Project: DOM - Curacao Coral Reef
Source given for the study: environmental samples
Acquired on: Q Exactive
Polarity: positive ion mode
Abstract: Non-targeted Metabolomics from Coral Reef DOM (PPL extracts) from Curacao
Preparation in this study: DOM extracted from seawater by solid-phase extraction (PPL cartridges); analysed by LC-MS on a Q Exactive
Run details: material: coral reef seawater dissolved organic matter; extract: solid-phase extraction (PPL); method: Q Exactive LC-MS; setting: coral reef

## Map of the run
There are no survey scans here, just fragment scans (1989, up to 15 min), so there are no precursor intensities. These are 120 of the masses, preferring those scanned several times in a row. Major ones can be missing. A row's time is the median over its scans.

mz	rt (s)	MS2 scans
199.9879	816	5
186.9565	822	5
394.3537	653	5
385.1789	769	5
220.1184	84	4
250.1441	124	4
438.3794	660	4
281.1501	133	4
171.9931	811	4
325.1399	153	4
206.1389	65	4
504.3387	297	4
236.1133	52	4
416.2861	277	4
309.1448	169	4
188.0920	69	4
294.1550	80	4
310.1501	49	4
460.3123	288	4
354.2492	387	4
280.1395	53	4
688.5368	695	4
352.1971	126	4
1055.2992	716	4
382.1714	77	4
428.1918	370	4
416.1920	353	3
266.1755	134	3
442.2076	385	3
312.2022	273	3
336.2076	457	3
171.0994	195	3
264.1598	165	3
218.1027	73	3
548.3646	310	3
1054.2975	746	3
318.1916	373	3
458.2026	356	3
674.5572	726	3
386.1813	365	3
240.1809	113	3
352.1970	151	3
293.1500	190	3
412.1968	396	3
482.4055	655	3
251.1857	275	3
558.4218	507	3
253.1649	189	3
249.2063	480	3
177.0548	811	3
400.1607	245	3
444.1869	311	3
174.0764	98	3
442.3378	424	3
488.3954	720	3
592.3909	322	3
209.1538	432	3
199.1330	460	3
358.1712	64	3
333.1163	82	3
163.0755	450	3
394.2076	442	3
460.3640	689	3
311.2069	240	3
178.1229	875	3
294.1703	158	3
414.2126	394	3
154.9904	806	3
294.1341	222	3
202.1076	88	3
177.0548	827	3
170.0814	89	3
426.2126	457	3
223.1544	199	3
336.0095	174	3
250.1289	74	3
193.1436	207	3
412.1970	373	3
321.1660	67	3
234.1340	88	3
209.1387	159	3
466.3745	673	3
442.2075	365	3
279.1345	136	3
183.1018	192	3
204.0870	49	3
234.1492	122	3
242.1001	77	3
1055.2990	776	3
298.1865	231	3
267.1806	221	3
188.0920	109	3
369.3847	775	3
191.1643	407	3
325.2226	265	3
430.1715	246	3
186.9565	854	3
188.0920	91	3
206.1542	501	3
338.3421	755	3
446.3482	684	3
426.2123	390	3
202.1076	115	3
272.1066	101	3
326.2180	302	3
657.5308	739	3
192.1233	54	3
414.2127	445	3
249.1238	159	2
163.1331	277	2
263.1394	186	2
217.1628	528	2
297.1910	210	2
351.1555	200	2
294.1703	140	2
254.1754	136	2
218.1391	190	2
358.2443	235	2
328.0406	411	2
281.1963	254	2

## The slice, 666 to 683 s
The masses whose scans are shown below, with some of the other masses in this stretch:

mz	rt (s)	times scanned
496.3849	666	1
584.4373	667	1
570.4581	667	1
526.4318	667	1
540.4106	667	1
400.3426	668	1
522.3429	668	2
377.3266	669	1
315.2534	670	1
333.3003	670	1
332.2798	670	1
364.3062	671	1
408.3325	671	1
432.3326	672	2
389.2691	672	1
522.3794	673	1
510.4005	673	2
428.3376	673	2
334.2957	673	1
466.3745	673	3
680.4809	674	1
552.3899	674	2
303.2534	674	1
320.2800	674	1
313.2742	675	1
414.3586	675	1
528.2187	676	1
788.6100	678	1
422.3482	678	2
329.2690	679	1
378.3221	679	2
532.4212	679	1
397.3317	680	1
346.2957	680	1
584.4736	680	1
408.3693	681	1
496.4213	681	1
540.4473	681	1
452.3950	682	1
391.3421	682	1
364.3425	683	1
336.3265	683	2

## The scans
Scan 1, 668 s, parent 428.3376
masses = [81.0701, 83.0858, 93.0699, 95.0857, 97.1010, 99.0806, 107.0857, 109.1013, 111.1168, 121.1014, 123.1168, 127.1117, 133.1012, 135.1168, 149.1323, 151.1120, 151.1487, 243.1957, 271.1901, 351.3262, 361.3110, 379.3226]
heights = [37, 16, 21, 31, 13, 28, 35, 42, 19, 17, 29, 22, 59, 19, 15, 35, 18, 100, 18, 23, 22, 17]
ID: Composition C24H46NO5+; not identified further. (p = 0.95).
Assigned peaks: 351.3262: C23H43O2+ (loss of CH3NO3); 271.1901: C15H27O4+; 243.1957: C14H27O3+; 151.1487: C11H19+; 151.1120: C10H15O+; 149.1323: C11H17+; 135.1168: C10H15+; 133.1012: C10H13+; 127.1117: C8H15O+; 123.1168: C9H15+; 121.1014: C9H13+; 111.1168: C8H15+; 109.1013: C8H13+; 107.0857: C8H11+; 99.0806: C6H11O+; 97.1010: C7H13+; 95.0857: C7H11+; 93.0699: C7H9+; 83.0858: C6H11+; 81.0701: C6H9+

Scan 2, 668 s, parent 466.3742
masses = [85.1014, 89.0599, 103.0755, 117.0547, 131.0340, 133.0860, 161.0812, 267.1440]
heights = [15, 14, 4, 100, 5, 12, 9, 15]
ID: [M+NH4]+ of C24H48O7; a weak lead is CCCCCCCCCCCCCOCCOCCOCCOCCOCC(=O)OC or something close to it. (p = 0.61). Likely class: Carboxylic acids and derivatives.
Assigned peaks: 267.1440: C11H23O7+; 161.0812: C7H13O4+; 131.0340: C5H7O4+; 117.0547: C5H9O3+; 103.0755: C5H11O2+; 85.1014: C6H13+

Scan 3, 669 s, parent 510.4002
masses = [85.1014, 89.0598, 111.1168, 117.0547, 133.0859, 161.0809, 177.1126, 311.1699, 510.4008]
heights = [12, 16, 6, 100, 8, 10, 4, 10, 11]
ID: [M+NH4]+ of C26H52O8; a weak lead is CCCCCCCCCCCCCOCCOCCOCCOCCOCCOCC(=O)OC or something close to it. (p = 0.51). Likely class: Carboxylic acids and derivatives.
Assigned peaks: 510.4008: C26H56NO8+ precursor; 311.1699: C13H27O8+; 177.1126: C8H17O4+; 161.0809: C7H13O4+; 133.0859: C6H13O3+; 117.0547: C5H9O3+; 111.1168: C8H15+; 89.0598: C4H9O2+; 85.1014: C6H13+

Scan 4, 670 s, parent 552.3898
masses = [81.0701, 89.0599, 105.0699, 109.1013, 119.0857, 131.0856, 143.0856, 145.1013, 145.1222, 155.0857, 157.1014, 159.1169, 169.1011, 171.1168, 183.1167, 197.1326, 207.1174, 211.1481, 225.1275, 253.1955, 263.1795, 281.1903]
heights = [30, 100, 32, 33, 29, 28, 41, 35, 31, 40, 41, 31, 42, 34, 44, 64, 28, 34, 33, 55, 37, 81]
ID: Ion C31H54NO7+, likely [M+NH4]+ of C31H50O7; structure open. (p = 0.99).
Assigned peaks: 281.1903: C20H25O+; 263.1795: C20H23+; 253.1955: C19H25+; 225.1275: C16H17O+; 211.1481: C16H19+; 207.1174: C16H15+; 197.1326: C15H17+; 183.1167: C14H15+; 171.1168: C13H15+; 169.1011: C13H13+; 159.1169: C12H15+; 157.1014: C12H13+; 155.0857: C12H11+; 145.1222: C8H17O2+; 145.1013: C11H13+; 143.0856: C11H11+; 131.0856: C10H11+; 119.0857: C9H11+; 109.1013: C8H13+; 105.0699: C8H9+; 81.0701: C6H9+

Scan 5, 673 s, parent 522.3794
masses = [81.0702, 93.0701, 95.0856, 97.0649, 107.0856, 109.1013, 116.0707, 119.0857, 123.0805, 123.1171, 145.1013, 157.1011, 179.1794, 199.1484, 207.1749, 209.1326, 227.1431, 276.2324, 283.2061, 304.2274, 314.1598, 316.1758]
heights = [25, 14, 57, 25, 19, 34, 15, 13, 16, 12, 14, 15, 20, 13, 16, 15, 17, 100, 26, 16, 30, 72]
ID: Composition C30H52NO6+; not identified further. (p = 0.97).
Assigned peaks: 316.1758: C15H26NO6+; 314.1598: C15H24NO6+; 304.2274: C19H30NO2+; 283.2061: C20H27O+; 276.2324: C18H30NO+; 227.1431: C16H19O+; 209.1326: C16H17+; 207.1749: C14H23O+; 199.1484: C15H19+; 179.1794: C13H23+; 157.1011: C12H13+; 145.1013: C11H13+; 123.1171: C9H15+; 123.0805: C8H11O+; 119.0857: C9H11+; 109.1013: C8H13+; 107.0856: C8H11+; 97.0649: C6H9O+; 95.0856: C7H11+; 93.0701: C7H9+; 81.0702: C6H9+

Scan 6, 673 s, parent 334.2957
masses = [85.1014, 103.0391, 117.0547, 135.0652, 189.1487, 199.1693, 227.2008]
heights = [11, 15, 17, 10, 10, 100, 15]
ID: Ion C18H40NO4+, likely [M+NH4]+ of C18H36O4; structure open. Some main peaks are unassigned, so the spectrum may be mixed.

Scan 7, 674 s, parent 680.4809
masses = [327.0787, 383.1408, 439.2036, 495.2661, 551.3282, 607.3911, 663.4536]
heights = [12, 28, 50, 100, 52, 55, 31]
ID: [M+NH4]+ of C42H63O4P, probably Tris(2,4-di-tert-butylphenyl)phosphate, CC(C)(C)c1ccc(OP(=O)(Oc2ccc(C(C)(C)C)cc2C(C)(C)C)Oc2ccc(C(C)(C)C)cc2C(C)(C)C)c(C(C)(C)C)c1. (p = 0.84). Likely class: Organic phosphoric acids and derivatives.
Candidates for C42H63O4P [M+NH4]+, with the chance of each: Tris(2,4-di-tert-butylphenyl)phosphate, CC(C)(C)c1ccc(OP(=O)(Oc2ccc(C(C)(C)C)cc2C(C)(C)C)Oc2ccc(C(C)(C)C)cc2C(C)(C)C)c(C(C)(C)C)c1 0.84; other 0.16
Assigned peaks: 663.4536: C42H64O4P+ (loss of NH3); 607.3911: C38H56O4P+ (loss of C4H11N); 551.3282: C34H48O4P+; 495.2661: C30H40O4P+; 439.2036: C26H32O4P+; 383.1408: C22H24O4P+; 327.0787: C18H16O4P+

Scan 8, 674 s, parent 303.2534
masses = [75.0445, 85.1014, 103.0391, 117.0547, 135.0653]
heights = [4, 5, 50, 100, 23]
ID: Ion C17H35O4+, likely [M+H]+ of C17H34O4; structure open. (p = 0.98).
Assigned peaks: 135.0653: C5H11O4+; 117.0547: C5H9O3+; 103.0391: C4H7O3+; 85.1014: C6H13+; 75.0445: C3H7O2+

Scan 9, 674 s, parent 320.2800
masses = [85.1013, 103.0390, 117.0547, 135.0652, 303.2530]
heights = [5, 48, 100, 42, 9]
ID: Appears at about the same time as scan 8, and together they fit one molecule, C17H34O4, as [M+H]+ there and [M+NH4]+ here. [M+NH4]+ of C17H34O4; a weak lead is methyl 2-(2-dodecoxyethoxy)acetate, CCCCCCCCCCCCOCCOCC(=O)OC or something close to it. (p = 0.50).
Candidates for C17H34O4 [M+NH4]+, with the chance of each: methyl 2-(2-dodecoxyethoxy)acetate, CCCCCCCCCCCCOCCOCC(=O)OC 0.42; other 0.58
Assigned peaks: 303.2530: C17H35O4+ (loss of NH3); 135.0652: C5H11O4+; 117.0547: C5H9O3+; 103.0390: C4H7O3+; 85.1013: C6H13+

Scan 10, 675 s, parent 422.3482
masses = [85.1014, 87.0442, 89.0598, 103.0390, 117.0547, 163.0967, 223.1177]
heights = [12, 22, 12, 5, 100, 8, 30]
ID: [M+NH4]+ of C22H44O6; a weak lead is methyl 2-[2-[2-(2-tridecoxyethoxy)ethoxy]ethoxy]acetate, CCCCCCCCCCCCCOCCOCCOCCOCC(=O)OC or something close to it. (p = 0.61). Likely class: Carboxylic acids and derivatives.
Assigned peaks: 223.1177: C9H19O6+; 163.0967: C7H15O4+; 117.0547: C5H9O3+; 103.0390: C4H7O3+; 87.0442: C4H7O2+; 85.1014: C6H13+

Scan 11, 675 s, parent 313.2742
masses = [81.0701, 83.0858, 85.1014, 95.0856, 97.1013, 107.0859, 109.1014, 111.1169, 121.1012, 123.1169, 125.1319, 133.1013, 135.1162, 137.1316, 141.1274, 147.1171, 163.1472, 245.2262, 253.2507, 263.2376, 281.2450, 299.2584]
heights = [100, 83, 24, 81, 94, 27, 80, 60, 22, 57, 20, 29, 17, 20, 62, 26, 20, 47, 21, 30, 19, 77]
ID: Composition C19H37O3+; not identified further. (p = 1.00). Likely class: Fatty Acyls.
Assigned peaks: 299.2584: C18H35O3+ (loss of CH2); 263.2376: C18H31O+; 245.2262: C18H29+; 147.1171: C11H15+; 141.1274: C9H17O+; 137.1316: C10H17+; 135.1162: C10H15+; 133.1013: C10H13+; 125.1319: C9H17+; 123.1169: C9H15+; 121.1012: C9H13+; 111.1169: C8H15+; 109.1014: C8H13+; 107.0859: C8H11+; 97.1013: C7H13+; 95.0856: C7H11+; 85.1014: C6H13+; 83.0858: C6H11+; 81.0701: C6H9+

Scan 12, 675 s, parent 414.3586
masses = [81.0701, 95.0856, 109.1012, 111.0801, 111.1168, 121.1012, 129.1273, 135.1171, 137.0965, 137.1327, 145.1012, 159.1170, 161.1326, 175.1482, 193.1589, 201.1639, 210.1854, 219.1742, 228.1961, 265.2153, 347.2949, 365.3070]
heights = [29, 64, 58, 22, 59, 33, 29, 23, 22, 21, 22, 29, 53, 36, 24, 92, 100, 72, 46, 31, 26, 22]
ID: Tentative composition C24H48NO4+. (p = 0.72).
Assigned peaks: 347.2949: C23H39O2+; 228.1961: C13H26NO2+; 219.1742: C15H23O+; 210.1854: C13H24NO+; 201.1639: C15H21+; 193.1589: C13H21O+; 175.1482: C13H19+; 161.1326: C12H17+; 159.1170: C12H15+; 145.1012: C11H13+; 137.1327: C10H17+; 137.0965: C9H13O+; 135.1171: C10H15+; 129.1273: C8H17O+; 121.1012: C9H13+; 111.1168: C8H15+; 111.0801: C7H11O+; 109.1012: C8H13+; 95.0856: C7H11+; 81.0701: C6H9+

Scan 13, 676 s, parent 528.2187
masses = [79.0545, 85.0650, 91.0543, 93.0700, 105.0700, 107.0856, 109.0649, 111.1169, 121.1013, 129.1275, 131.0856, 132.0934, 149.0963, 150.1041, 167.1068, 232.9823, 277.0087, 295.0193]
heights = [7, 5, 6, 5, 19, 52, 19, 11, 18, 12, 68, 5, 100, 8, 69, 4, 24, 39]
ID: Low-mass fragments fit 167.1068 C10H15O2+, 149.0963 C10H13O+, 131.0856 C10H11+, 129.1275 C8H17O+, 121.1013 C9H13+, 111.1169 C8H15+, 109.0649 C7H9O+, 107.0856 C8H11+, 105.0700 C8H9+, 93.0700 C7H9+, 91.0543 C7H7+, 85.0650 C5H9O+, 79.0545 C6H7+. Tentative formulas, best first: C25H39NO7PS+, score 0.12.

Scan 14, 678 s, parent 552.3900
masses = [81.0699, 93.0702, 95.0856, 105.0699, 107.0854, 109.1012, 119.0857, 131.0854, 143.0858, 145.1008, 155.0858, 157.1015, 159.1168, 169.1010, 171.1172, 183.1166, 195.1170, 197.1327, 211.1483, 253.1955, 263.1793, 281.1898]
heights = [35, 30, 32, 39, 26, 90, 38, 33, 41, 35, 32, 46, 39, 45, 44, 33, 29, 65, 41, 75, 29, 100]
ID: Ion C31H54NO7+, likely [M+NH4]+ of C31H50O7; structure open. (p = 0.98).
Assigned peaks: 281.1898: C20H25O+; 263.1793: C20H23+; 253.1955: C19H25+; 211.1483: C16H19+; 197.1327: C15H17+; 195.1170: C15H15+; 183.1166: C14H15+; 171.1172: C13H15+; 169.1010: C13H13+; 159.1168: C12H15+; 157.1015: C12H13+; 155.0858: C12H11+; 145.1008: C11H13+; 143.0858: C11H11+; 131.0854: C10H11+; 119.0857: C9H11+; 109.1012: C8H13+; 107.0854: C8H11+; 105.0699: C8H9+; 95.0856: C7H11+; 93.0702: C7H9+; 81.0699: C6H9+

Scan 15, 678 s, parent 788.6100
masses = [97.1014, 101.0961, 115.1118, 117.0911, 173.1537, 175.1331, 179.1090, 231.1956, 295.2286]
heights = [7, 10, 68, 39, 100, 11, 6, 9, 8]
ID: Ion C40H86NO13+, likely [M+NH4]+ of C40H82O13; structure open. (p = 0.88). Likely class: Organooxygen compounds.
Candidates for C40H82O13 [M+NH4]+, with the chance of each: CCCCOCC(C)OCC(C)OCC(C)OCC(C)OCC(C)OCC(C)OCC(C)OCC(C)OCC(C)OCC(C)OCC(C)OCC(C)O 0.49; CCCCOC(C)COC(C)COC(C)COC(C)COC(C)COC(C)COC(C)COC(C)COC(C)COC(C)COC(C)COC(C)CO 0.15; other 0.36
Assigned peaks: 231.1956: C13H27O3+; 175.1331: C9H19O3+; 173.1537: C10H21O2+; 117.0911: C6H13O2+; 115.1118: C7H15O+; 101.0961: C6H13O+; 97.1014: C7H13+

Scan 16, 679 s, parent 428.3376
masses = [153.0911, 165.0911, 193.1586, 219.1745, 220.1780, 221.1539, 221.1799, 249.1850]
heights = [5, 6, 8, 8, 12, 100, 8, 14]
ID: Tentative composition C24H46NO5+. (p = 0.56).
Assigned peaks: 221.1539: C14H21O2+; 219.1745: C15H23O+; 193.1586: C13H21O+; 165.0911: C10H13O2+; 153.0911: C9H13O2+

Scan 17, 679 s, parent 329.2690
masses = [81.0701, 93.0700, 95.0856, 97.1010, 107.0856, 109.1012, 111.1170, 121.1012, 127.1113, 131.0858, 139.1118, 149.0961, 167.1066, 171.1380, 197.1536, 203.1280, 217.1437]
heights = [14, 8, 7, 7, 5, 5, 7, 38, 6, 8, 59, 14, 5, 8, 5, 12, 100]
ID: [M+H]+ of C19H36O4; a weak lead is 10-O-hexyl 1-O-propyl decanedioate, CCCCCCOC(=O)CCCCCCCCC(=O)OCCC or something close to it. (p = 0.51). Likely class: Fatty Acyls.
Assigned peaks: 217.1437: C11H21O4+; 203.1280: C10H19O4+; 197.1536: C12H21O2+; 171.1380: C10H19O2+; 167.1066: C10H15O2+; 149.0961: C10H13O+; 139.1118: C9H15O+; 131.0858: C10H11+; 127.1113: C8H15O+; 121.1012: C9H13+; 111.1170: C8H15+; 109.1012: C8H13+; 107.0856: C8H11+; 97.1010: C7H13+; 95.0856: C7H11+; 93.0700: C7H9+; 81.0701: C6H9+

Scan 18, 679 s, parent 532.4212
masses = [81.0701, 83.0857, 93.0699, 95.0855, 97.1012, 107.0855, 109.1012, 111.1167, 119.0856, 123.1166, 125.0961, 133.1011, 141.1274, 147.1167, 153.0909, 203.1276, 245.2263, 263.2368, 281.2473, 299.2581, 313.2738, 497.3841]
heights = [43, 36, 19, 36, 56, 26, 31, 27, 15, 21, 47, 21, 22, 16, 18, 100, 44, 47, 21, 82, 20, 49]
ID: Ion C29H58NO7+, likely [M+NH4]+ of C29H54O7; structure open. (p = 1.00). Likely class: Fatty Acyls.
Assigned peaks: 497.3841: C29H53O6+ (loss of H2O + NH3); 313.2738: C19H37O3+; 299.2581: C18H35O3+; 281.2473: C18H33O2+; 263.2368: C18H31O+; 245.2263: C18H29+; 203.1276: C10H19O4+; 153.0909: C9H13O2+; 147.1167: C11H15+; 141.1274: C9H17O+; 133.1011: C10H13+; 125.0961: C8H13O+; 123.1166: C9H15+; 119.0856: C9H11+; 111.1167: C8H15+; 109.1012: C8H13+; 107.0855: C8H11+; 97.1012: C7H13+; 95.0855: C7H11+; 93.0699: C7H9+; 83.0857: C6H11+; 81.0701: C6H9+

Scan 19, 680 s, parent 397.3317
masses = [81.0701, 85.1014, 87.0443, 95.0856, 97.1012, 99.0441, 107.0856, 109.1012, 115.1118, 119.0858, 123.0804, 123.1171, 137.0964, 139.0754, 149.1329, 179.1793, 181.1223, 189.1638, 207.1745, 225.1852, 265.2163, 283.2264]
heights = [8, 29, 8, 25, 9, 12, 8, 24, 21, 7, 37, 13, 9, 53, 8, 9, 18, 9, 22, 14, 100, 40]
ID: Tentative composition C24H45O4+. (p = 0.72).
Assigned peaks: 283.2264: C17H31O3+; 265.2163: C17H29O2+; 225.1852: C14H25O2+; 207.1745: C14H23O+; 189.1638: C14H21+; 181.1223: C11H17O2+; 179.1793: C13H23+; 149.1329: C11H17+; 139.0754: C8H11O2+; 137.0964: C9H13O+; 123.1171: C9H15+; 123.0804: C8H11O+; 119.0858: C9H11+; 115.1118: C7H15O+; 109.1012: C8H13+; 107.0856: C8H11+; 99.0441: C5H7O2+; 97.1012: C7H13+; 95.0856: C7H11+; 87.0443: C4H7O2+; 85.1014: C6H13+; 81.0701: C6H9+

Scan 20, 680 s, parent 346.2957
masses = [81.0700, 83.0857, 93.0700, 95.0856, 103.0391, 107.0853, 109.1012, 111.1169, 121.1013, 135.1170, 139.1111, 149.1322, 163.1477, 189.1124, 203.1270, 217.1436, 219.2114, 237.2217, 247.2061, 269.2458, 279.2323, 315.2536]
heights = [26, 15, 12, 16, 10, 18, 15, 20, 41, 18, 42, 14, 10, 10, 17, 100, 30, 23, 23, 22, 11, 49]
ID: Elutes with scan 17, and the two masses fit one molecule, C19H36O4, as [M+H]+ there and [M+NH4]+ here. So this ion is probably C19H40NO4+.
Assigned peaks: 315.2536: C18H35O4+ (loss of CH5N); 279.2323: C18H31O2+; 247.2061: C17H27O+; 237.2217: C16H29O+; 219.2114: C16H27+; 217.1436: C11H21O4+; 203.1270: C10H19O4+; 189.1124: C9H17O4+; 163.1477: C12H19+; 149.1322: C11H17+; 139.1111: C9H15O+; 135.1170: C10H15+; 121.1013: C9H13+; 111.1169: C8H15+; 109.1012: C8H13+; 107.0853: C8H11+; 103.0391: C4H7O3+; 95.0856: C7H11+; 93.0700: C7H9+; 83.0857: C6H11+; 81.0700: C6H9+

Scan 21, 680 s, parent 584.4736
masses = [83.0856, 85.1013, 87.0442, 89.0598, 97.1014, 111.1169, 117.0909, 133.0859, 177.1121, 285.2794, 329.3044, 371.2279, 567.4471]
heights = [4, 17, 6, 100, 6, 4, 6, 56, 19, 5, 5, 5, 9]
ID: [M+NH4]+ of C30H62O9; a weak lead is CCCCCCCCCCCCCCOCCOCCOCCOCCOCCOCCOCCOCCO or something close to it. (p = 0.65). Likely class: Organooxygen compounds.
Assigned peaks: 567.4471: C30H63O9+ (loss of NH3); 371.2279: C16H35O9+; 285.2794: C18H37O2+; 177.1121: C8H17O4+; 133.0859: C6H13O3+; 117.0909: C6H13O2+; 111.1169: C8H15+; 97.1014: C7H13+; 89.0598: C4H9O2+; 87.0442: C4H7O2+; 85.1013: C6H13+; 83.0856: C6H11+

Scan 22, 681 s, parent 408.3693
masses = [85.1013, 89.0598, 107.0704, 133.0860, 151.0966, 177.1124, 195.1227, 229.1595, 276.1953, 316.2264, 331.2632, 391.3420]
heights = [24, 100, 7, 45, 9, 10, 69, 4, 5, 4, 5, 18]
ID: Precursor loses NH3 to 391.3420. Low-mass fragments fit 151.0966 C6H15O4+, 133.0860 C6H13O3+, 107.0704 C4H11O3+, 89.0598 C4H9O2+, 85.1013 C6H13+.

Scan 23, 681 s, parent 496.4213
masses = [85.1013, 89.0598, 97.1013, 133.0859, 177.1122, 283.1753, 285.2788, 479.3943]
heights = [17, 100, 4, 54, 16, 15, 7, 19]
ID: [M+NH4]+ of C26H54O7; a weak lead is 3,6,9,12,15,18-Hexaoxadotriacontan-1-ol, CCCCCCCCCCCCCCOCCOCCOCCOCCOCCOCCO or something close to it. (p = 0.59). Likely class: Organooxygen compounds.
Assigned peaks: 479.3943: C26H55O7+ (loss of NH3); 283.1753: C12H27O7+; 97.1013: C7H13+; 85.1013: C6H13+

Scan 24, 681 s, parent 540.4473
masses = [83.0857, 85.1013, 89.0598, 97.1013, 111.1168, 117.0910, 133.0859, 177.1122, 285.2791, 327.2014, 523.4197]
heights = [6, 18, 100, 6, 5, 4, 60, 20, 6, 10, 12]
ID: [M+NH4]+ of C28H58O8; a weak lead is CCCCCCCCCCCCCCOCCOCCOCCOCCOCCOCCOCCO or something close to it. (p = 0.52). Likely class: Organooxygen compounds.
Assigned peaks: 523.4197: C28H59O8+ (loss of NH3); 327.2014: C14H31O8+; 285.2791: C18H37O2+; 117.0910: C6H13O2+; 111.1168: C8H15+; 97.1013: C7H13+; 85.1013: C6H13+; 83.0857: C6H11+

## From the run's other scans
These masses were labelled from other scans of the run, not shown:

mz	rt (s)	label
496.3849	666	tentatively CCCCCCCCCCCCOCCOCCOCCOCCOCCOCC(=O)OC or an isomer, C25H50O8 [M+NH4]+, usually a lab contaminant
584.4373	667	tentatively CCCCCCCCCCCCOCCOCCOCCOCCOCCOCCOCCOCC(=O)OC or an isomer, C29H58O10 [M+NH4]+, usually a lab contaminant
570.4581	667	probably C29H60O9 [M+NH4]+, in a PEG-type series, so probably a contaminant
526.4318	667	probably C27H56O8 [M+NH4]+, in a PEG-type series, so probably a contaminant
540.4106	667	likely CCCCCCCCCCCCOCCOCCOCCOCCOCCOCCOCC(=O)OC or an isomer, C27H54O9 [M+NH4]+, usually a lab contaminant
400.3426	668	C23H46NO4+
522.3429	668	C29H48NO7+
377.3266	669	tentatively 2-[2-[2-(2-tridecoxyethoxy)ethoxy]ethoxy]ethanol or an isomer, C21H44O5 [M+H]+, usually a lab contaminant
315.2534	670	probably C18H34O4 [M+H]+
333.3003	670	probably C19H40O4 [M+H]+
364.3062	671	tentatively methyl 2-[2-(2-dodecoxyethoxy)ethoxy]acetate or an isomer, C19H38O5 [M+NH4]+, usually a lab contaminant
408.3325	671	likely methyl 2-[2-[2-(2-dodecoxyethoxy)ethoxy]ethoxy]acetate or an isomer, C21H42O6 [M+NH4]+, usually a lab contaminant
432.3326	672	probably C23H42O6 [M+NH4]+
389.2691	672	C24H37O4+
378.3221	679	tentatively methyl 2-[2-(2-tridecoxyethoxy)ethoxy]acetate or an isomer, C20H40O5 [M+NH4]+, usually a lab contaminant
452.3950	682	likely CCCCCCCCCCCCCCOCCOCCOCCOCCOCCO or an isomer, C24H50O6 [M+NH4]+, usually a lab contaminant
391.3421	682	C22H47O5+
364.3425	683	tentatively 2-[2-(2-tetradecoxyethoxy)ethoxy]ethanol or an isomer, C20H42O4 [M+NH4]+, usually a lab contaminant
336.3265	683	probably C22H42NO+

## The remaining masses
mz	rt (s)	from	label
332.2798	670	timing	probably [M+NH4]+ of the molecule that gives 315.2534 (C18H34O4)
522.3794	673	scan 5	C30H52NO6+
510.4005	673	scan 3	tentatively CCCCCCCCCCCCCOCCOCCOCCOCCOCCOCC(=O)OC or an isomer, C26H52O8 [M+NH4]+, usually a lab contaminant
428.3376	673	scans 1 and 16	C24H46NO5+
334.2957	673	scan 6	probably C18H36O4 [M+NH4]+ (the spectrum may be mixed), in a PEG-type series, so probably a contaminant
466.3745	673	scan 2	tentatively CCCCCCCCCCCCCOCCOCCOCCOCCOCC(=O)OC or an isomer, C24H48O7 [M+NH4]+, usually a lab contaminant
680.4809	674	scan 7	likely Tris(2,4-di-tert-butylphenyl)phosphate, C42H63O4P [M+NH4]+, usually a lab contaminant
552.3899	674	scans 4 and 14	probably C31H50O7 [M+NH4]+
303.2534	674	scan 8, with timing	probably [M+H]+ of the molecule that gives 320.2800 (tentatively methyl 2-(2-dodecoxyethoxy)acetate or an isomer), usually a lab contaminant
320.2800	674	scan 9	tentatively methyl 2-(2-dodecoxyethoxy)acetate or an isomer, C17H34O4 [M+NH4]+, usually a lab contaminant
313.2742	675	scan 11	C19H37O3+
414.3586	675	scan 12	tentatively C24H48NO4+
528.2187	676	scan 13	unlabelled
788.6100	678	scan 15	probably C40H82O13 [M+NH4]+
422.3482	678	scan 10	tentatively methyl 2-[2-[2-(2-tridecoxyethoxy)ethoxy]ethoxy]acetate or an isomer, C22H44O6 [M+NH4]+, usually a lab contaminant
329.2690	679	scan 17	tentatively 10-O-hexyl 1-O-propyl decanedioate or an isomer, C19H36O4 [M+H]+
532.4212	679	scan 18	probably C29H54O7 [M+NH4]+
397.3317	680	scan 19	tentatively C24H45O4+
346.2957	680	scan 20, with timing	probably [M+NH4]+ of the molecule that gives 329.2690 (tentatively 10-O-hexyl 1-O-propyl decanedioate or an isomer)
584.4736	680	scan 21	tentatively CCCCCCCCCCCCCCOCCOCCOCCOCCOCCOCCOCCOCCO or an isomer, C30H62O9 [M+NH4]+, usually a lab contaminant
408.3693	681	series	probably a PEG-type polymer or detergent, one of a series 44.026 Da apart in neutral mass
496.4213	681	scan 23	tentatively 3,6,9,12,15,18-Hexaoxadotriacontan-1-ol or an isomer, C26H54O7 [M+NH4]+, usually a lab contaminant
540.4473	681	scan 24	tentatively CCCCCCCCCCCCCCOCCOCCOCCOCCOCCOCCOCCO or an isomer, C28H58O8 [M+NH4]+, usually a lab contaminant

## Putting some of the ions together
- At 670 s, 2 masses probably come from one molecule, C18H34O4: 315.2534 [M+H]+ and 332.2798 [M+NH4]+.
- At 674 s, 2 masses probably come from one molecule, tentatively methyl 2-(2-dodecoxyethoxy)acetate or an isomer (C17H34O4), usually a lab contaminant: 320.2800 [M+NH4]+ and 303.2534 [M+H]+.
- At 679 s, 2 masses probably come from one molecule, tentatively 10-O-hexyl 1-O-propyl decanedioate or an isomer (C19H36O4): 329.2690 [M+H]+ and 346.2957 [M+NH4]+.